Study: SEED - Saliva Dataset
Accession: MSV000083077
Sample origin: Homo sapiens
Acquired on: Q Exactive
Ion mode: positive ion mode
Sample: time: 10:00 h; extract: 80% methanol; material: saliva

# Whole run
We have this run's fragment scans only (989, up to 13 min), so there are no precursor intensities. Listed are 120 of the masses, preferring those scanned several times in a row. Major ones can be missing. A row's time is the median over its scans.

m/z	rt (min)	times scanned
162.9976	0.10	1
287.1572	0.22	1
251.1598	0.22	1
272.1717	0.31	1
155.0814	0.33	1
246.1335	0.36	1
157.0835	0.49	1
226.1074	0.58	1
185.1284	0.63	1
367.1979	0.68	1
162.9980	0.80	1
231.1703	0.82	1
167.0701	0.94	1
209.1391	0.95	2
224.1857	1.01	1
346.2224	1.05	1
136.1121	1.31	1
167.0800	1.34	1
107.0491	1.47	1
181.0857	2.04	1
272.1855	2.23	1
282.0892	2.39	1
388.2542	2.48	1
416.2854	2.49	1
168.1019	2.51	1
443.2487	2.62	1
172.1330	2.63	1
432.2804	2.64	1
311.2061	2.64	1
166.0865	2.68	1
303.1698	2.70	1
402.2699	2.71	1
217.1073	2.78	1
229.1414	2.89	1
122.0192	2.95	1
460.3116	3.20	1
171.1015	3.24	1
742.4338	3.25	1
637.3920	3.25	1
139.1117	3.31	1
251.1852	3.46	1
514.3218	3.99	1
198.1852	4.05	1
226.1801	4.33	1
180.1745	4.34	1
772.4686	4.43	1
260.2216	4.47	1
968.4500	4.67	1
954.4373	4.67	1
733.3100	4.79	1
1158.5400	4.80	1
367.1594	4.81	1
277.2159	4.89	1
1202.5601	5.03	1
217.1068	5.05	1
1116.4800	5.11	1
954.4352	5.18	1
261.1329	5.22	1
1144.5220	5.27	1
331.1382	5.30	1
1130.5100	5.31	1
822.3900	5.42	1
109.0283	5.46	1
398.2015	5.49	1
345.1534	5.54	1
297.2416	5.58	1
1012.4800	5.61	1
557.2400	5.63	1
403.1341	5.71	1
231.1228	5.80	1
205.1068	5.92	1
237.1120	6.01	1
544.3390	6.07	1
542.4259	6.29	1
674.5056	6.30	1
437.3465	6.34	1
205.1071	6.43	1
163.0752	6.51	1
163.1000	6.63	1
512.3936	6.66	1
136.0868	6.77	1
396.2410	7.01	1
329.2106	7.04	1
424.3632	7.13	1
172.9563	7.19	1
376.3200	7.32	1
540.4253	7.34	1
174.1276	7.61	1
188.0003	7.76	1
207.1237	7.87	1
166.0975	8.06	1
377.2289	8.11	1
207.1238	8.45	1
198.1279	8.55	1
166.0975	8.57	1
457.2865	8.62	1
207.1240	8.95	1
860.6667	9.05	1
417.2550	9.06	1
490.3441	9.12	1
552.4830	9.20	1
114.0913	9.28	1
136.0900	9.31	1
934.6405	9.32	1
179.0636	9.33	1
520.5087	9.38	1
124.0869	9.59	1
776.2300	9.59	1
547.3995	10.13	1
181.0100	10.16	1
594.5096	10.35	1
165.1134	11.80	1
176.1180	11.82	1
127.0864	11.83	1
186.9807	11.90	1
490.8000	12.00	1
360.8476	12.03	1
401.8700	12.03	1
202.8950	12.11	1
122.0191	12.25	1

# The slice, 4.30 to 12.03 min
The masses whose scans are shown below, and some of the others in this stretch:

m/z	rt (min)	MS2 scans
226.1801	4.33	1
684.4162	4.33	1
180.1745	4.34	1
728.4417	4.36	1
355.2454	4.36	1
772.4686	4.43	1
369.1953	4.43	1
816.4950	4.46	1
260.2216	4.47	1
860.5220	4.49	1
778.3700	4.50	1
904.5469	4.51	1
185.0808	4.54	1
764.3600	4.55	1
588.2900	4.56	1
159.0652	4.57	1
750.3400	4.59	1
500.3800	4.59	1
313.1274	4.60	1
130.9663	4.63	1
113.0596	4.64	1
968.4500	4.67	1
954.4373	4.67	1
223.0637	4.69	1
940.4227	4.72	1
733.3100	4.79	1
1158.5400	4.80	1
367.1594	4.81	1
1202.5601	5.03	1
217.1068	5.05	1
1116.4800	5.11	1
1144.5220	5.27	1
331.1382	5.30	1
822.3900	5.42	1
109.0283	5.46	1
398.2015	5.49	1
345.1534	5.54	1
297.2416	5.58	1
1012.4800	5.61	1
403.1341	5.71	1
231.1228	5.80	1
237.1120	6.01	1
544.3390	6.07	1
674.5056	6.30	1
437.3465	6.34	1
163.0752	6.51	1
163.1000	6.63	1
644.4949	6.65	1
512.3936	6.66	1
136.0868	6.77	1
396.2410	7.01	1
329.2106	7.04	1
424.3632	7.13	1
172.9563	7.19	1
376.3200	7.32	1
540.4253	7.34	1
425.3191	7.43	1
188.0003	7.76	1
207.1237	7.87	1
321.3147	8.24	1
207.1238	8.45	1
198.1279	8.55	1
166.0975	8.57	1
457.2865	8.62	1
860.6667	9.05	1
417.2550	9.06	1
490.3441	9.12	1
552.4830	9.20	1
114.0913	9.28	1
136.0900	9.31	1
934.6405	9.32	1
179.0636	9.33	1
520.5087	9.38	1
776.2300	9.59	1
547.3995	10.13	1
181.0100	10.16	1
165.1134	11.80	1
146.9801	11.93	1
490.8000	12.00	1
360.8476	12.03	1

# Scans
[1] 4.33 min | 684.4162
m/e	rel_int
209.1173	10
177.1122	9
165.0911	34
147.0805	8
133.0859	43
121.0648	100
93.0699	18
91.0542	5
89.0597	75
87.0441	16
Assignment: Tentatively OCCOCCOCCOCCOCCOCCOCCOCCOCCOCCOCCOCCOCCOc1ccccc1 (C32H58O14, [M+NH4]+). Class: Phenol ethers.
Peaks:
m/z 87.0441 C4H7O2+
m/z 89.0597 C4H9O2+
m/z 91.0542 C7H7+
m/z 93.0699 C7H9+
m/z 121.0648 C8H9O+
m/z 133.0859 C6H13O3+
m/z 147.0805 C10H11O+
m/z 165.0911 C10H13O2+
m/z 177.1122 C8H17O4+
m/z 209.1173 C12H17O3+
Chance of each structure for C32H58O14 [M+NH4]+:
OCCOCCOCCOCCOCCOCCOCCOCCOCCOCCOCCOCCOCCOc1ccccc1, p=61%
something else, p=39%

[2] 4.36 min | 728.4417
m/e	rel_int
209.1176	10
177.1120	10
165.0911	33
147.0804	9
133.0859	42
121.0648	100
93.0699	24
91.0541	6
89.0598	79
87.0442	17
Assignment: Tentatively OCCOCCOCCOCCOCCOCCOCCOCCOCCOCCOCCOCCOCCOCCOc1ccccc1 (C34H62O15, [M+NH4]+). Class: Phenol ethers.
Peaks:
m/z 87.0442 C4H7O2+
m/z 89.0598 C4H9O2+
m/z 91.0541 C7H7+
m/z 93.0699 C7H9+
m/z 121.0648 C8H9O+
m/z 133.0859 C6H13O3+
m/z 147.0804 C10H11O+
m/z 165.0911 C10H13O2+
m/z 177.1120 C8H17O4+
m/z 209.1176 C12H17O3+
Chance of each structure for C34H62O15 [M+NH4]+:
OCCOCCOCCOCCOCCOCCOCCOCCOCCOCCOCCOCCOCCOCCOc1ccccc1, p=64%
something else, p=36%

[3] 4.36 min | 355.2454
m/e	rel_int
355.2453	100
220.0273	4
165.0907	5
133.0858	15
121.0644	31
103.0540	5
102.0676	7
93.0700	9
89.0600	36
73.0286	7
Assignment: Ion C18H36NaO5+, likely [M+Na]+ of C18H36O5; structure open. Class: Fatty Acyls. Another ion of the same compound would help confirm this.
Peaks:
m/z 73.0286 C3H5O2+
m/z 93.0700 C7H9+
m/z 103.0540 C8H7+
m/z 121.0644 C8H9O+
m/z 165.0907 C10H13O2+
m/z 355.2453 C18H36NaO5+ precursor

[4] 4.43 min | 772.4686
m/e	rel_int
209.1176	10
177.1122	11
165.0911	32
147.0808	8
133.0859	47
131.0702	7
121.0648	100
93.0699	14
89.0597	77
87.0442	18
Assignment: Likely OCCOCCOCCOCCOCCOCCOCCOCCOCCOCCOCCOCCOCCOCCOCCOc1ccccc1 (C36H66O16, [M+NH4]+). Class: Phenol ethers.
Peaks:
m/z 87.0442 C4H7O2+
m/z 89.0597 C4H9O2+
m/z 93.0699 C7H9+
m/z 121.0648 C8H9O+
m/z 131.0702 C6H11O3+
m/z 133.0859 C6H13O3+
m/z 147.0808 C10H11O+
m/z 165.0911 C10H13O2+
m/z 177.1122 C8H17O4+
m/z 209.1176 C12H17O3+
Chance of each structure for C36H66O16 [M+NH4]+:
OCCOCCOCCOCCOCCOCCOCCOCCOCCOCCOCCOCCOCCOCCOCCOc1ccccc1, p=72%
something else, p=28%

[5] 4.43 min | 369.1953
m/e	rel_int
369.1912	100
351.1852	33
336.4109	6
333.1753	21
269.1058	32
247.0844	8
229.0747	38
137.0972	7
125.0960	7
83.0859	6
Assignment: Precursor loses H2O to 351.1852, 2 H2O to 333.1753. Ranked ion formulas (unconfirmed): C16H35O5P2+ 0.53. The first would be C16H34O5P2 as [M+H]+. Assuming C16H35O5P2+: fragment formulas: 351.1852 C16H33O4P2+, 333.1753 C16H31O3P2+, 269.1058 C10H23O4P2+, 229.0747 C7H19O4P2+, 125.0960 C8H13O+, 83.0859 C6H11+. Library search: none.

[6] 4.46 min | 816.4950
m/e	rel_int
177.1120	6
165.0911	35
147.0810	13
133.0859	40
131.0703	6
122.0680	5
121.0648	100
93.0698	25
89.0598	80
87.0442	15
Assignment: Ion C38H74NO17+, likely [M+NH4]+ of C38H70O17; structure open.
Peaks:
m/z 87.0442 C4H7O2+
m/z 89.0598 C4H9O2+
m/z 93.0698 C7H9+
m/z 121.0648 C8H9O+
m/z 131.0703 C6H11O3+
m/z 133.0859 C6H13O3+
m/z 147.0810 C10H11O+
m/z 165.0911 C10H13O2+
m/z 177.1120 C8H17O4+
Chance of each structure for C38H70O17 [M+NH4]+:
OCCOCCOCCOCCOCCOCCOCCOCCOCCOCCOCCOCCOCCOCCOCCOCCOc1ccccc1 (in silico), p=21%
something else, p=79%

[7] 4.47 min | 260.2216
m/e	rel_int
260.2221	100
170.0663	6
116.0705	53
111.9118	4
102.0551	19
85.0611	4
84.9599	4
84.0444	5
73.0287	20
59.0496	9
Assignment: [M+H]+ of C14H29NO3; probably CCCCCCCCCCNC(C(=O)O)C(C)O or a near isomer.
Peaks:
m/z 59.0496 C3H7O+
m/z 73.0287 C3H5O2+
m/z 84.0444 C4H6NO+
m/z 102.0551 C4H8NO2+
m/z 116.0705 C5H10NO2+
m/z 260.2221 C14H30NO3+ precursor
Chance of each structure for C14H29NO3 [M+H]+:
CCCCCCCCCCNC(C(=O)O)C(C)O, p=40%
CCCCCCCCC(C)NC(C(=O)O)C(C)O, p=4%
something else, p=56%

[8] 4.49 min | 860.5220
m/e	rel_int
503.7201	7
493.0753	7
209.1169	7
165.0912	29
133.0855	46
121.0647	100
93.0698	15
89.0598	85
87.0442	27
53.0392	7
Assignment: Low-mass fragments fit 93.0698 C7H9+, 89.0598 C4H9O2+, 87.0442 C4H7O2+, 53.0392 C4H5+. No confident formula. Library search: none.

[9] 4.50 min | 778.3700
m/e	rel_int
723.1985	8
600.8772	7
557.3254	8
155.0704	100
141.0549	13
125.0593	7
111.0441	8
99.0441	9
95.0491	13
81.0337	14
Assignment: Ion formula probably C32H60NO20+.
Peaks:
m/z 81.0337 C5H5O+
m/z 95.0491 C6H7O+
m/z 99.0441 C5H7O2+
m/z 111.0441 C6H7O2+
m/z 125.0593 C7H9O2+
m/z 141.0549 C7H9O3+
m/z 155.0704 C8H11O3+

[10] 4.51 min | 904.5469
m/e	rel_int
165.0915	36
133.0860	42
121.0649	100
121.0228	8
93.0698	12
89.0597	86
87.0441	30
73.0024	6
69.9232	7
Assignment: Tentatively OCCOCCOCCOCCOCCOCCOCCOCCOCCOCCOCCOCCOCCOCCOCCOCCOCCOCCOc1ccccc1 (C42H78O19, [M+NH4]+).
Peaks:
m/z 87.0441 C4H7O2+
m/z 89.0597 C4H9O2+
m/z 93.0698 C7H9+
m/z 121.0649 C8H9O+
m/z 133.0860 C6H13O3+
m/z 165.0915 C10H13O2+
Chance of each structure for C42H78O19 [M+NH4]+:
OCCOCCOCCOCCOCCOCCOCCOCCOCCOCCOCCOCCOCCOCCOCCOCCOCCOCCOc1ccccc1, p=63%
something else, p=37%

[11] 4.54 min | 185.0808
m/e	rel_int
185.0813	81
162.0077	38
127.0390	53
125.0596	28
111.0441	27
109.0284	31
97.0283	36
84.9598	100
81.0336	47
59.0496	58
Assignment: The ion is C9H13O4+.
Peaks:
m/z 59.0496 C3H7O+
m/z 81.0336 C5H5O+
m/z 97.0283 C5H5O2+
m/z 109.0284 C6H5O2+
m/z 111.0441 C6H7O2+
m/z 125.0596 C7H9O2+
m/z 127.0390 C6H7O3+
m/z 185.0813 C9H13O4+ precursor

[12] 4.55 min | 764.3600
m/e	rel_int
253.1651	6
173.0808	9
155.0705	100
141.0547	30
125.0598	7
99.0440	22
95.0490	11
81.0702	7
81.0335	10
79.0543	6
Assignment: Low-mass fragments fit 155.0705 C8H11O3+, 141.0547 C7H9O3+, 125.0598 C7H9O2+, 99.0440 C5H7O2+, 81.0702 C6H9+, 81.0335 C5H5O+, 79.0543 C6H7+. No confident formula. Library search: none.

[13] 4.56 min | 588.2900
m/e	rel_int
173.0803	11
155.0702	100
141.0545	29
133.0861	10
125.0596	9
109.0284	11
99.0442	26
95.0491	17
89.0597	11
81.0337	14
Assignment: Low-mass fragments fit 133.0861 C6H13O3+, 109.0284 C6H5O2+, 99.0442 C5H7O2+, 95.0491 C6H7O+, 89.0597 C4H9O2+, 81.0337 C5H5O+. No confident formula. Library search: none.

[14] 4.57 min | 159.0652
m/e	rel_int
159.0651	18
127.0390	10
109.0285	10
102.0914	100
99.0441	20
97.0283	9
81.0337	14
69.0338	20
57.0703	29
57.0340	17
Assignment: Ion C7H11O4+, likely [M+H]+ of C7H10O4; structure open.
Peaks:
m/z 57.0340 C3H5O+
m/z 57.0703 C4H9+
m/z 69.0338 C4H5O+
m/z 81.0337 C5H5O+
m/z 97.0283 C5H5O2+
m/z 99.0441 C5H7O2+
m/z 109.0285 C6H5O2+
m/z 127.0390 C6H7O3+
m/z 159.0651 C7H11O4+ precursor

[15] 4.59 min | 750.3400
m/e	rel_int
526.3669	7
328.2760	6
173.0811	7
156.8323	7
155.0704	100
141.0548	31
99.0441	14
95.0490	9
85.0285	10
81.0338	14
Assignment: Low-mass fragments fit 155.0704 C8H11O3+, 141.0548 C7H9O3+, 99.0441 C5H7O2+, 85.0285 C4H5O2+, 81.0338 C5H5O+. No confident formula. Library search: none.

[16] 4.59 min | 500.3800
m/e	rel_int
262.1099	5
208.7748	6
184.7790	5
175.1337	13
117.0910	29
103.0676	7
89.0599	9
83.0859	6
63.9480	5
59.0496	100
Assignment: Tentatively PPG (8), CC(O)COC(C)COC(C)COC(C)COC(C)COC(C)COC(C)COC(C)CO (C24H50O9, [M+NH4]+). Class: Organooxygen compounds.
Peaks:
m/z 59.0496 C3H7O+
m/z 83.0859 C6H11+
m/z 89.0599 C4H9O2+
m/z 117.0910 C6H13O2+
m/z 175.1337 C9H19O3+
Chance of each structure for C24H50O9 [M+NH4]+:
PPG (8), CC(O)COC(C)COC(C)COC(C)COC(C)COC(C)COC(C)COC(C)CO, p=70%
CC(O)COC(C)COC(C)COC(C)COCC(C)OCC(C)OCC(C)OCC(C)O, p=6%
something else, p=24%

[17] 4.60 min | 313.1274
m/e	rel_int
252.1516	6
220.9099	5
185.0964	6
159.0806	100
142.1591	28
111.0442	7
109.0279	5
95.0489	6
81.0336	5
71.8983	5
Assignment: Low-mass fragments fit 111.0442 C6H7O2+, 81.0336 C5H5O+. No confident formula. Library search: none.

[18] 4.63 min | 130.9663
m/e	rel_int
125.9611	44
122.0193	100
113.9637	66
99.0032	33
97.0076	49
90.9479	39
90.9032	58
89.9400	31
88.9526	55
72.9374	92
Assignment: Likely iron adduct ion: FeC2H5NO2+.

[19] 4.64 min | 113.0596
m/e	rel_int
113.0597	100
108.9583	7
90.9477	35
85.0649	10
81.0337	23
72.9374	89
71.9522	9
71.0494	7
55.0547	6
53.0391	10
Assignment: Ion C6H9O2+, likely [M+H]+ of C6H8O2; structure open.

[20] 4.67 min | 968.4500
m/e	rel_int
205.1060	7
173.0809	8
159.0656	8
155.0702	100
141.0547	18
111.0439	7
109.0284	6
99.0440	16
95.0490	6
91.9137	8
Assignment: Low-mass fragments fit 141.0547 C7H9O3+, 109.0284 C6H5O2+. No confident formula. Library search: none.

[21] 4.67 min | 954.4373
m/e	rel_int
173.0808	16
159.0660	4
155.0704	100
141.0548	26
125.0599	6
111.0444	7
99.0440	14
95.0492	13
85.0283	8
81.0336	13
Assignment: Low-mass fragments fit 155.0704 C8H11O3+, 141.0548 C7H9O3+, 125.0599 C7H9O2+, 111.0444 C6H7O2+, 99.0440 C5H7O2+, 95.0492 C6H7O+, 85.0283 C4H5O2+, 81.0336 C5H5O+. No confident formula. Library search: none.

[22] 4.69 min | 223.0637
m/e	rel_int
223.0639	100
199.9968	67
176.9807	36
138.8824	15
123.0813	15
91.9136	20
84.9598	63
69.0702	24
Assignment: Likely inorganic or metal-containing ion. A better scan would help confirm this.

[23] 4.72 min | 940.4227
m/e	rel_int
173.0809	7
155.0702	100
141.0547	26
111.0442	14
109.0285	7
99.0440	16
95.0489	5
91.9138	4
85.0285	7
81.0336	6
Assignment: Low-mass fragments fit 141.0547 C7H9O3+, 111.0442 C6H7O2+, 109.0285 C6H5O2+, 99.0440 C5H7O2+, 85.0285 C4H5O2+, 81.0336 C5H5O+. No confident formula. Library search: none.

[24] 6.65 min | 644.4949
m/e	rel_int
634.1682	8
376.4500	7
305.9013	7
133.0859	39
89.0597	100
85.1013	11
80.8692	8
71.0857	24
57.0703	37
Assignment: [M+NH4]+ of C32H66O11; a weak lead is CCCCCCCCCCCCOCCOCCOCCOCCOCCOCCOCCOCCOCCOCCO or something close to it. Class: Organooxygen compounds.
Peaks:
m/z 57.0703 C4H9+
m/z 71.0857 C5H11+
m/z 85.1013 C6H13+
m/z 89.0597 C4H9O2+
m/z 133.0859 C6H13O3+

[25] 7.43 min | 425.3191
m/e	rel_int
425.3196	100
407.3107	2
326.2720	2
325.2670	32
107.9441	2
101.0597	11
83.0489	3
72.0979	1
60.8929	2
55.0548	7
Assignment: Low-mass fragments fit 101.0597 C5H9O2+, 55.0548 C4H7+. Ranked ion formulas (unconfirmed): C24H45N2O2S+ 0.39. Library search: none.

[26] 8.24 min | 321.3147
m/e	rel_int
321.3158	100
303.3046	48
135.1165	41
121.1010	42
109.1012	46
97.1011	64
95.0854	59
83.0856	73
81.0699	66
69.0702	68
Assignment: Ion C22H41O+, likely [M+H-H2O]+ of C22H42O2; structure open. Class: Fatty Acyls.
Peaks:
m/z 69.0702 C5H9+
m/z 81.0699 C6H9+
m/z 83.0856 C6H11+
m/z 95.0854 C7H11+
m/z 97.1011 C7H13+
m/z 109.1012 C8H13+
m/z 121.1010 C9H13+
m/z 135.1165 C10H15+
m/z 303.3046 C22H39+
m/z 321.3158 C22H41O+ precursor

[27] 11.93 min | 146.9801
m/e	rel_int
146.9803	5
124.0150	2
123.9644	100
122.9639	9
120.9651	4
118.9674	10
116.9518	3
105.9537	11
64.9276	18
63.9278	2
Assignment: Likely inorganic or metal-containing ion.

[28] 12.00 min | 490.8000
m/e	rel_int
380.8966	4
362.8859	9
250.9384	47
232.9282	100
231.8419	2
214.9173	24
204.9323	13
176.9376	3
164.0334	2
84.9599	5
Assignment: Likely inorganic or metal-containing ion.

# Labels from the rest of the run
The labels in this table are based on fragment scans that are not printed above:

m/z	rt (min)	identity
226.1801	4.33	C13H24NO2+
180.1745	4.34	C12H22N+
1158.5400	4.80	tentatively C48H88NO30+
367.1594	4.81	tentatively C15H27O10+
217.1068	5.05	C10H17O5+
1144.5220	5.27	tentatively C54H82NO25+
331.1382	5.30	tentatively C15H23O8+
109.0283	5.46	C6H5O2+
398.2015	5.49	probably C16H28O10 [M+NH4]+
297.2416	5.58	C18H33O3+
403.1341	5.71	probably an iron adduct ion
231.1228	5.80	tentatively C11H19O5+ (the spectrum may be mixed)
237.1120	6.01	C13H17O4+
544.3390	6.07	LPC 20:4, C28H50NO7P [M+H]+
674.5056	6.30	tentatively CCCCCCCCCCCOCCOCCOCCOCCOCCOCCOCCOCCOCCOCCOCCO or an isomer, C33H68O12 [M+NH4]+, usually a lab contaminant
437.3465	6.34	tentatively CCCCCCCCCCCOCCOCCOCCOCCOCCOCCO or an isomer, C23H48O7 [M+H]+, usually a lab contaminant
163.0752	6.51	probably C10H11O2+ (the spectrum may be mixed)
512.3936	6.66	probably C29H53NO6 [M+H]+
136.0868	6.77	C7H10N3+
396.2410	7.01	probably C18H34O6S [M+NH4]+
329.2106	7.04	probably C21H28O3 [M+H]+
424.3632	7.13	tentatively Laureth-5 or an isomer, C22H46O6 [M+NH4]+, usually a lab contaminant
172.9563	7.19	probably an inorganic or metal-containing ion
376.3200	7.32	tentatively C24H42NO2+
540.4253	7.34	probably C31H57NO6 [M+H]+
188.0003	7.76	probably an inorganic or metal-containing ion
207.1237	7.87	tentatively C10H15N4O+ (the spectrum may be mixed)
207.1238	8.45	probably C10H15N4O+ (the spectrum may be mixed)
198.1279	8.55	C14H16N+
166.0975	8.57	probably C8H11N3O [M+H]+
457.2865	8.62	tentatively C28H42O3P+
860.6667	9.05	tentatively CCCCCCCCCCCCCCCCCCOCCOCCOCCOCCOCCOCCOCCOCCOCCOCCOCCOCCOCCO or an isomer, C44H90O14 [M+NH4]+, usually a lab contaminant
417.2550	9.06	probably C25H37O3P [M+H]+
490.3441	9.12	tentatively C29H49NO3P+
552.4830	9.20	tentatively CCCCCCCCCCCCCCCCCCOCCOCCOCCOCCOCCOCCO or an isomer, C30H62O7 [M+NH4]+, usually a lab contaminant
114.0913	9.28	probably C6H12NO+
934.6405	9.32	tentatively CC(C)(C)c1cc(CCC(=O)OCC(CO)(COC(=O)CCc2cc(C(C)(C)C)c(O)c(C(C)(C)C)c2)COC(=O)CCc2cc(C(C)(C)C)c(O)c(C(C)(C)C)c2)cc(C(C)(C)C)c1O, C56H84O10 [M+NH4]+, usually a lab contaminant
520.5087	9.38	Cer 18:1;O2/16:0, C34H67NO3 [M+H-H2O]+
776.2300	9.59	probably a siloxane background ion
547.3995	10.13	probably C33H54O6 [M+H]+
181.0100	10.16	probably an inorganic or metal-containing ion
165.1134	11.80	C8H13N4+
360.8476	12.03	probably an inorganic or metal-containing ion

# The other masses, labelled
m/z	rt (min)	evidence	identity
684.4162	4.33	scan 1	tentatively OCCOCCOCCOCCOCCOCCOCCOCCOCCOCCOCCOCCOCCOc1ccccc1, C32H58O14 [M+NH4]+, usually a lab contaminant
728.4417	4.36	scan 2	tentatively OCCOCCOCCOCCOCCOCCOCCOCCOCCOCCOCCOCCOCCOCCOc1ccccc1, C34H62O15 [M+NH4]+, usually a lab contaminant
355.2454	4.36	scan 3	probably C18H36O5 [M+Na]+
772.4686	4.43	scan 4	likely OCCOCCOCCOCCOCCOCCOCCOCCOCCOCCOCCOCCOCCOCCOCCOc1ccccc1, C36H66O16 [M+NH4]+, usually a lab contaminant
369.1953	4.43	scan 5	no label
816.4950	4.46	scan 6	probably C38H70O17 [M+NH4]+, in a PEG-type series, so probably a contaminant
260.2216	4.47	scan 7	likely CCCCCCCCCCNC(C(=O)O)C(C)O or an isomer, C14H29NO3 [M+H]+
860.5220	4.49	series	likely an ethoxylated polymer, one of a series 44.026 Da apart in neutral mass
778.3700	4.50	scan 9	tentatively C32H60NO20+
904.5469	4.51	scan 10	tentatively OCCOCCOCCOCCOCCOCCOCCOCCOCCOCCOCCOCCOCCOCCOCCOCCOCCOCCOc1ccccc1, C42H78O19 [M+NH4]+, usually a lab contaminant
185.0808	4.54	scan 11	C9H13O4+
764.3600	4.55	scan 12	no label
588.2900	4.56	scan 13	no label
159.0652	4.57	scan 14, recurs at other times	probably C7H10O4 [M+H]+ (perhaps background, or a peak's tail)
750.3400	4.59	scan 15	no label
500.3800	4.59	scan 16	tentatively PPG (8), C24H50O9 [M+NH4]+, usually a lab contaminant
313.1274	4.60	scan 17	no label
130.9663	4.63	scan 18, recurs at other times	probably an iron adduct ion (perhaps background, or a peak's tail)
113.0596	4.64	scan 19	probably C6H8O2 [M+H]+
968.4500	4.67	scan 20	no label
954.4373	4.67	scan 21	no label
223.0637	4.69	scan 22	probably an inorganic or metal-containing ion
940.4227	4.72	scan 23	no label
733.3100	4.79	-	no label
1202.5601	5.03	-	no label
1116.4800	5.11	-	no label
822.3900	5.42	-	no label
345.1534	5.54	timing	probably [M+H-2H2O]+ of the molecule that gives 398.2015 (C16H28O10)
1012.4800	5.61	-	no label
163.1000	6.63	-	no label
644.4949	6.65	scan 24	tentatively CCCCCCCCCCCCOCCOCCOCCOCCOCCOCCOCCOCCOCCOCCO or an isomer, C32H66O11 [M+NH4]+, usually a lab contaminant
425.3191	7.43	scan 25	no label
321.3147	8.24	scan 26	probably C22H42O2 [M+H-H2O]+
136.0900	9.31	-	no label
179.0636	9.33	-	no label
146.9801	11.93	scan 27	probably an inorganic or metal-containing ion
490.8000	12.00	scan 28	probably an inorganic or metal-containing ion

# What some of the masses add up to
- At 5.49 min, 2 masses probably come from one molecule, C16H28O10: 398.2015 [M+NH4]+ and 345.1534 [M+H-2H2O]+.